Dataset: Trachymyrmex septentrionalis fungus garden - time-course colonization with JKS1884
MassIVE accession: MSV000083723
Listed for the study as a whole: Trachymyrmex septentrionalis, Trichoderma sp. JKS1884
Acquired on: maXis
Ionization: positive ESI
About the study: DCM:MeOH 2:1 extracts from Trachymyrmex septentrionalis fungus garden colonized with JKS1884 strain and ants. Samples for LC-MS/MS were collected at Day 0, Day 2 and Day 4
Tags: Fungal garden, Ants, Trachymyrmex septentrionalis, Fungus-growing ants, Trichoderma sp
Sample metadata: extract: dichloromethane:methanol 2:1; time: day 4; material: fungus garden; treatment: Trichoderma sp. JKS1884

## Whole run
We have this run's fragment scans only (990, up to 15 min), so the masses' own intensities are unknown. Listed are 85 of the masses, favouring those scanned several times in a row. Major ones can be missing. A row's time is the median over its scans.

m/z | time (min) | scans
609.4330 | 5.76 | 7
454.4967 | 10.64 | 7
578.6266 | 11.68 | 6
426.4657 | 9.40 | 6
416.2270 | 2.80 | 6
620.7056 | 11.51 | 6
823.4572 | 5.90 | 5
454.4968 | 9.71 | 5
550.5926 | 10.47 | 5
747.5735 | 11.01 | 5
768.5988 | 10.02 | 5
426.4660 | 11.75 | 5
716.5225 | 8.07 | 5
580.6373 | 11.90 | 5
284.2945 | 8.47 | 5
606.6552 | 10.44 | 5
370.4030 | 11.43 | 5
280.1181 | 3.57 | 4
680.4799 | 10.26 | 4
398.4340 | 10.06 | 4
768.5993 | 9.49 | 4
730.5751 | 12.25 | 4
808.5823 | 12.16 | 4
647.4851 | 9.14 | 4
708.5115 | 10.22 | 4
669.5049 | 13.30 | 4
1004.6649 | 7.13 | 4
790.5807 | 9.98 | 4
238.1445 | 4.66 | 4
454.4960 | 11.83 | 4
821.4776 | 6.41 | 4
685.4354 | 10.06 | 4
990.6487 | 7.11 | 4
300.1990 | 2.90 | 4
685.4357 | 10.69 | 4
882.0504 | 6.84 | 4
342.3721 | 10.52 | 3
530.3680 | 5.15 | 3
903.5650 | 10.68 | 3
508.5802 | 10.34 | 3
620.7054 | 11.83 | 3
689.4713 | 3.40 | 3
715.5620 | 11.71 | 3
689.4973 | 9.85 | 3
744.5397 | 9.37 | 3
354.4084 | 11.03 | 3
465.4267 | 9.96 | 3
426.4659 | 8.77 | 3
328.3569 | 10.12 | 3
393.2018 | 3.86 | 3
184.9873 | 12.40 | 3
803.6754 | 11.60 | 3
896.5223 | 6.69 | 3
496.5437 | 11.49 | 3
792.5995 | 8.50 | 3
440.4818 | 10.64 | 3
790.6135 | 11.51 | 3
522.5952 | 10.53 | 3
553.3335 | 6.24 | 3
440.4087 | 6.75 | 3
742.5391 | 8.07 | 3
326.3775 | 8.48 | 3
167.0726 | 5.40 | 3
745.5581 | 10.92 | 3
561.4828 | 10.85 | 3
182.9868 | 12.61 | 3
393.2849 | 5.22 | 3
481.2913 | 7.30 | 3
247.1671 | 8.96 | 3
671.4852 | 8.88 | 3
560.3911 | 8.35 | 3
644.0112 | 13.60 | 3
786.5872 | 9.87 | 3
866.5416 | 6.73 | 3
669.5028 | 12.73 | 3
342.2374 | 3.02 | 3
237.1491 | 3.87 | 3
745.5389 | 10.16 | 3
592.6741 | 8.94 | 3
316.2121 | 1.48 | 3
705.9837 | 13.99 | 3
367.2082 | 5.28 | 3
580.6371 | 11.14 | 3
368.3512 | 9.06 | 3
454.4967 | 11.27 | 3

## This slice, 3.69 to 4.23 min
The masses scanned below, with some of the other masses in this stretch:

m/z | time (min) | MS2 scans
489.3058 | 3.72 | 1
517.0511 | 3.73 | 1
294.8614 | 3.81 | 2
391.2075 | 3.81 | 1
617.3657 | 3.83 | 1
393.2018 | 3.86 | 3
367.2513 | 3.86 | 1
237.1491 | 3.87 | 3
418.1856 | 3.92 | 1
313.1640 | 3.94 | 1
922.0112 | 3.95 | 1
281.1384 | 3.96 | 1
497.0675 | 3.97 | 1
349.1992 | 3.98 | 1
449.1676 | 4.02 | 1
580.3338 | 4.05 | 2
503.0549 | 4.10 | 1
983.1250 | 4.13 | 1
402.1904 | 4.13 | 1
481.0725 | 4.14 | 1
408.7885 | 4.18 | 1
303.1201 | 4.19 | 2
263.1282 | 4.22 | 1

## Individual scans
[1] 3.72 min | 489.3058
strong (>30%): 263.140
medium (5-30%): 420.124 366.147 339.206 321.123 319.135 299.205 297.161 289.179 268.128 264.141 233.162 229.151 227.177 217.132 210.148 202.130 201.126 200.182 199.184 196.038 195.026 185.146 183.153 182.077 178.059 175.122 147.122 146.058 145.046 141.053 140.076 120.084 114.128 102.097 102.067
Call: Ion formula probably C26H41N4O5+.
Fragment ions: 102.067: C3H8N3O+; 114.128: C7H16N+; 217.132: C8H17N4O3+; 227.177: C12H23N2O2+; 233.162: C9H21N4O3+; 263.140: C14H19N2O3+; 289.179: C13H25N2O5+; 297.161: C18H21N2O2+

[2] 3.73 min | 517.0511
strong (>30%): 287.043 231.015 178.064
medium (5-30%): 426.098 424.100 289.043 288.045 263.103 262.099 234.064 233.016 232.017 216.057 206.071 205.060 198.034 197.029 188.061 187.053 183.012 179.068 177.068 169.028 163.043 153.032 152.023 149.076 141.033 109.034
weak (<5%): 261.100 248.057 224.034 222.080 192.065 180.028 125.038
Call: C20H22ClN2O8S2+; most likely C20H21ClN2O8S2 as [M+H]+. No structure assigned.
Structure candidates for C20H21ClN2O8S2 [M+H]+, most likely first: 0.41 COc1ccc(C2SSC34CC5(O)C(Cl)C=CC(O)C5ON3C(=O)C2NC4=O)c(O)c1OC; 0.07 COc1cc(C2SSC34CC5(O)C(Cl)C=CC(O)C5ON3C(=O)C2NC4=O)cc(O)c1OC; 0.06 COc1cc(OC)c(O)c(C2SSC34CC5(O)C(Cl)C=CC(O)C5ON3C(=O)C2NC4=O)c1; 0.46 other
Fragment ions: 153.032: C5H10ClO3+; 163.043: C6H11O3S+; 178.064: C7H13ClNO2+; 183.012: C8H7O3S+; 187.053: C9H12ClO2+; 197.029: C5H9O8+; 222.080: C8H16NO4S+; 263.103: C13H15N2O4+; 426.098: C19H21ClNO8+ loss of CHNS2

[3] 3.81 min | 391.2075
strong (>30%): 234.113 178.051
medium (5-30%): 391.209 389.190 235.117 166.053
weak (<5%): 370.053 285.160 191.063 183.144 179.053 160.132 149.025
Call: Ion formula probably C20H32NaO6+. A better scan would help confirm this. Much of the strong signal is not assigned to this ion.

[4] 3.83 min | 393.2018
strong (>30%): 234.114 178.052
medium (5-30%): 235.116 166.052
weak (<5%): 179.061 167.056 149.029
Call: Ion formula probably C20H29N2O6+.
Fragment ions: 178.052: C9H8NO3+; 234.114: C13H16NO3+

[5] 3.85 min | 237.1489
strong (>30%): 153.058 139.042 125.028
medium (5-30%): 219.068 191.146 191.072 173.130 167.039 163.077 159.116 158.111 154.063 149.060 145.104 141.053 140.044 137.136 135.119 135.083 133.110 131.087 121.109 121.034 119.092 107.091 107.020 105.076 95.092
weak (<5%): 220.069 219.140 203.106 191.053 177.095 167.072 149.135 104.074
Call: Ion formula probably C14H21O3+. This ion alone may not settle the call. Much of the strong signal is not assigned to this ion.

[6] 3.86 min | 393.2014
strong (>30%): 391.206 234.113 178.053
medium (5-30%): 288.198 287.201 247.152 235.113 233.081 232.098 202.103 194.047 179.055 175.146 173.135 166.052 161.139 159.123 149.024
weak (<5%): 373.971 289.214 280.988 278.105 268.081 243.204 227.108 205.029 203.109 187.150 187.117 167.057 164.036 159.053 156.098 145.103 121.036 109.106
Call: C20H29N2O6+; most likely C20H28N2O6 as [M+H]+. No structure assigned. A better scan would help confirm this.
Fragment ions: 149.024: C8H5O3+; 164.036: C8H6NO3+; 166.052: C11H6N2+•; 173.135: C13H17+; 175.146: C8H19N2O2+; 187.150: C14H19+; 194.047: C9H8NO4+; 232.098: C13H14NO3+; 233.081: C13H13O4+; 234.113: C13H16NO3+; 235.113: C17H15O+; 278.105: C14H16NO5+; 287.201: C19H27O2+; 288.198: C18H26NO2+

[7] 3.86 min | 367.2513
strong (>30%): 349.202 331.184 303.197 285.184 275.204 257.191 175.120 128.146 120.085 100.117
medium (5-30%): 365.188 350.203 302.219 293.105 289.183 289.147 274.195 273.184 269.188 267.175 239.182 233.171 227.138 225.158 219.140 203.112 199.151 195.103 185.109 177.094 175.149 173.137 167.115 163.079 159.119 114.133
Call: Low-mass fragments fit 159.119 C12H15+.

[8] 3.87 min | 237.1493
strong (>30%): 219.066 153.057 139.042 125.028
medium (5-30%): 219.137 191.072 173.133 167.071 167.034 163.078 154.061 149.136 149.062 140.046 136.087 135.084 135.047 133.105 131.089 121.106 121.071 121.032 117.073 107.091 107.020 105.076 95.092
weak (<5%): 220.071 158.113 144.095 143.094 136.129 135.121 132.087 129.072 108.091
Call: Ion formula probably C14H21O3+. This ion alone may not settle the call. Much of the strong signal is not assigned to this ion.

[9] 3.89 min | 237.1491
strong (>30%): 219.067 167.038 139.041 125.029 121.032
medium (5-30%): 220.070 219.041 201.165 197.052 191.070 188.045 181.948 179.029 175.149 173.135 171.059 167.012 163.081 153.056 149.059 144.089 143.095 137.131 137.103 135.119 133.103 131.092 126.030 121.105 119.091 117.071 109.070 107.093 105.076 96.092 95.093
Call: Ion formula probably C14H21O3+. This ion alone may not settle the call. Much of the strong signal is not assigned to this ion.

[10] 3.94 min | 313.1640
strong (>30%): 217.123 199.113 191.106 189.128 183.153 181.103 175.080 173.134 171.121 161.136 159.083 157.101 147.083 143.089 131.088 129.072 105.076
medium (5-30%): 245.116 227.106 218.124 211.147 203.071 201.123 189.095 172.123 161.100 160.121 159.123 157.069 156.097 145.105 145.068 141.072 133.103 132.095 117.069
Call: C16H25O6+; most likely C16H24O6 as [M+H]+. No structure assigned. Much of the strong signal is not assigned to this ion.

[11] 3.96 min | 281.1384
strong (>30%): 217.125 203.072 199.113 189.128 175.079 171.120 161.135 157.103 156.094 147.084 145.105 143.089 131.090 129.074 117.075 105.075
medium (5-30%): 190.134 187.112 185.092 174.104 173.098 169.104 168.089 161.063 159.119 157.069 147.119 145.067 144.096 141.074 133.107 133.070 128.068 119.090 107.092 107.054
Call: Mass differences fit CH2O2 + H2O to 217.125. Low-mass fragments fit 159.119 C12H15+.

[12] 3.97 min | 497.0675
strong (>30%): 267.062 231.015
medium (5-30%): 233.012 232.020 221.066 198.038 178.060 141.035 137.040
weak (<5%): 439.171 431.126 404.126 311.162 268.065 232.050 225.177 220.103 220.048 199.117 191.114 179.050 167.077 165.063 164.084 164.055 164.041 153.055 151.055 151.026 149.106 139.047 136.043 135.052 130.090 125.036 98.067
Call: Tentative formulas, best first: C20H21N2O9S2+, score 0.16.

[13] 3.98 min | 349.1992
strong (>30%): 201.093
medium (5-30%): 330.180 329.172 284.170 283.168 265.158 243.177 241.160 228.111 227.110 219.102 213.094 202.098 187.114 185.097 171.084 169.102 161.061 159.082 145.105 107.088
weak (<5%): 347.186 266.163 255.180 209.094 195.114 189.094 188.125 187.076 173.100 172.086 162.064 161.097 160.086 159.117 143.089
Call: C20H29O5+; most likely C20H28O5 as [M+H]+. No structure assigned.
Fragment ions: 159.082: C11H11O+; 161.061: C10H9O2+; 169.102: C13H13+; 185.097: C13H13O+; 187.076: C12H11O2+; 187.114: C13H15O+; 201.093: C13H13O2+; 219.102: C13H15O3+; 241.160: C17H21O+; 243.177: C17H23O+; 265.158: C19H21O+

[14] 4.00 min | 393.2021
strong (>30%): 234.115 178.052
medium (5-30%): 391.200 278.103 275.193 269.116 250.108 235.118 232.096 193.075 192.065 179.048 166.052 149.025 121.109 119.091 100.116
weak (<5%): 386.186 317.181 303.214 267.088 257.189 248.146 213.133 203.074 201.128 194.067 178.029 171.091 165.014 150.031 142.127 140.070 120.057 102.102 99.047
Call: Ion formula probably C20H29N2O6+.
Fragment ions: 149.025: C8H5O3+; 178.052: C9H8NO3+; 234.115: C13H16NO3+; 250.108: C13H16NO4+; 257.189: C13H25N2O3+; 269.116: C12H17N2O5+; 278.103: C14H16NO5+

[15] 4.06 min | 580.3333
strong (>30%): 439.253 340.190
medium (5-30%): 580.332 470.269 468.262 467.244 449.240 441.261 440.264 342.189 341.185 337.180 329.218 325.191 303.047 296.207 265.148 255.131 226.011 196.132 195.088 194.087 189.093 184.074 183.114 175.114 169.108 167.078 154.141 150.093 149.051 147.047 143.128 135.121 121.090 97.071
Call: [M+H]+ of C28H45N5O8; probably Destruxin E2, CC(C)C1NC(=O)C2CCCN2C(=O)C(CC2CO2)OC(=O)CCNC(=O)C(C)N(C)C(=O)C(C(C)C)N(C)C1=O or a near isomer.
Structure candidates for C28H45N5O8 [M+H]+, most likely first: 0.48 Destruxin E2, CC(C)C1NC(=O)C2CCCN2C(=O)C(CC2CO2)OC(=O)CCNC(=O)C(C)N(C)C(=O)C(C(C)C)N(C)C1=O; 0.52 other
Fragment ions: 150.093: C9H12NO+; 169.108: C7H13N4O+; 175.114: C12H15O+; 183.114: C9H15N2O2+; 189.093: C12H13O2+; 196.132: C9H16N4O+•; 226.011: C7H4N3O6+; 255.131: C7H19N4O6+; 265.148: C18H19NO+•; 329.218: C15H29N4O4+; 340.190: C16H26N3O5+; 342.189: C12H28N3O8+; 440.264: C23H38NO7+; 441.261: C22H37N2O7+; 449.240: C22H33N4O6+; 470.269: C26H36N3O5+; 580.332: C28H46N5O8+ (precursor)

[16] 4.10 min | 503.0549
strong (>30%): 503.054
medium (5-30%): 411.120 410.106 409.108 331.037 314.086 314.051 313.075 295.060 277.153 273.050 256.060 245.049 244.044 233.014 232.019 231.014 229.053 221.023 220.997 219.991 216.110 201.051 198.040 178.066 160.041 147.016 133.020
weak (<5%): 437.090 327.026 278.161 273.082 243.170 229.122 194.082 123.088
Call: Ion formula probably C20H20N2NaO8S2+. This ion alone may not settle the call.
Fragment ions: 194.082: C10H12NO3+; 256.060: C12H11NNaO4+; 273.082: C12H17O5S+; 411.120: C19H20N2NaO7+ loss of COS2; 503.054: C20H20N2NaO8S2+ (precursor)

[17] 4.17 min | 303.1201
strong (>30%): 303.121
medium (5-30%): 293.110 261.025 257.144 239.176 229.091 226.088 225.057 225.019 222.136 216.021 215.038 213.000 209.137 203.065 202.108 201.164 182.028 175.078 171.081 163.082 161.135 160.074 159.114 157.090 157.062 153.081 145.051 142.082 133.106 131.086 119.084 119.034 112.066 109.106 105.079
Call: Ion formula probably C15H20NaO5+.

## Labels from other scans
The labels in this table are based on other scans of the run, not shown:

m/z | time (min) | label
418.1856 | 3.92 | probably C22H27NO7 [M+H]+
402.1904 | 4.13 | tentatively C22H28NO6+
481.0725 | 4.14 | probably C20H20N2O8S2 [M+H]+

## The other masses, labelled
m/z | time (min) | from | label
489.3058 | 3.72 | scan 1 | tentatively C26H41N4O5+
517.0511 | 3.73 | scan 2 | probably C20H21ClN2O8S2 [M+H]+
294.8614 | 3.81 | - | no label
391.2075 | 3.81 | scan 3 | tentatively C20H32NaO6+ (the spectrum may be mixed)
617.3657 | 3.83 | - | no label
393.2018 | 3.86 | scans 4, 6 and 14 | probably C20H28N2O6 [M+H]+
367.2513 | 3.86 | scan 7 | no label
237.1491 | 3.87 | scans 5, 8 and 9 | tentatively C14H21O3+ (the spectrum may be mixed)
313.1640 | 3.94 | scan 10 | probably C16H24O6 [M+H]+ (the spectrum may be mixed)
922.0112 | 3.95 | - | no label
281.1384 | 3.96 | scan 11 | no label
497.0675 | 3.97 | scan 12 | no label
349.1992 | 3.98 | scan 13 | probably C20H28O5 [M+H]+
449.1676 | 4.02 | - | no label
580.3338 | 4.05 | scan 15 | likely Destruxin E2 or an isomer, C28H45N5O8 [M+H]+
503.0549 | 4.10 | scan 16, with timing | probably [M+Na]+ of the molecule that gives 481.0725 (C20H20N2O8S2)
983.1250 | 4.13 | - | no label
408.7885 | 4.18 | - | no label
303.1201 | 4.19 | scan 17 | tentatively C15H20NaO5+
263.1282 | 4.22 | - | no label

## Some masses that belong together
- At 4.14 min, 2 masses probably come from one molecule, C20H20N2O8S2: 481.0725 [M+H]+ and 503.0549 [M+Na]+.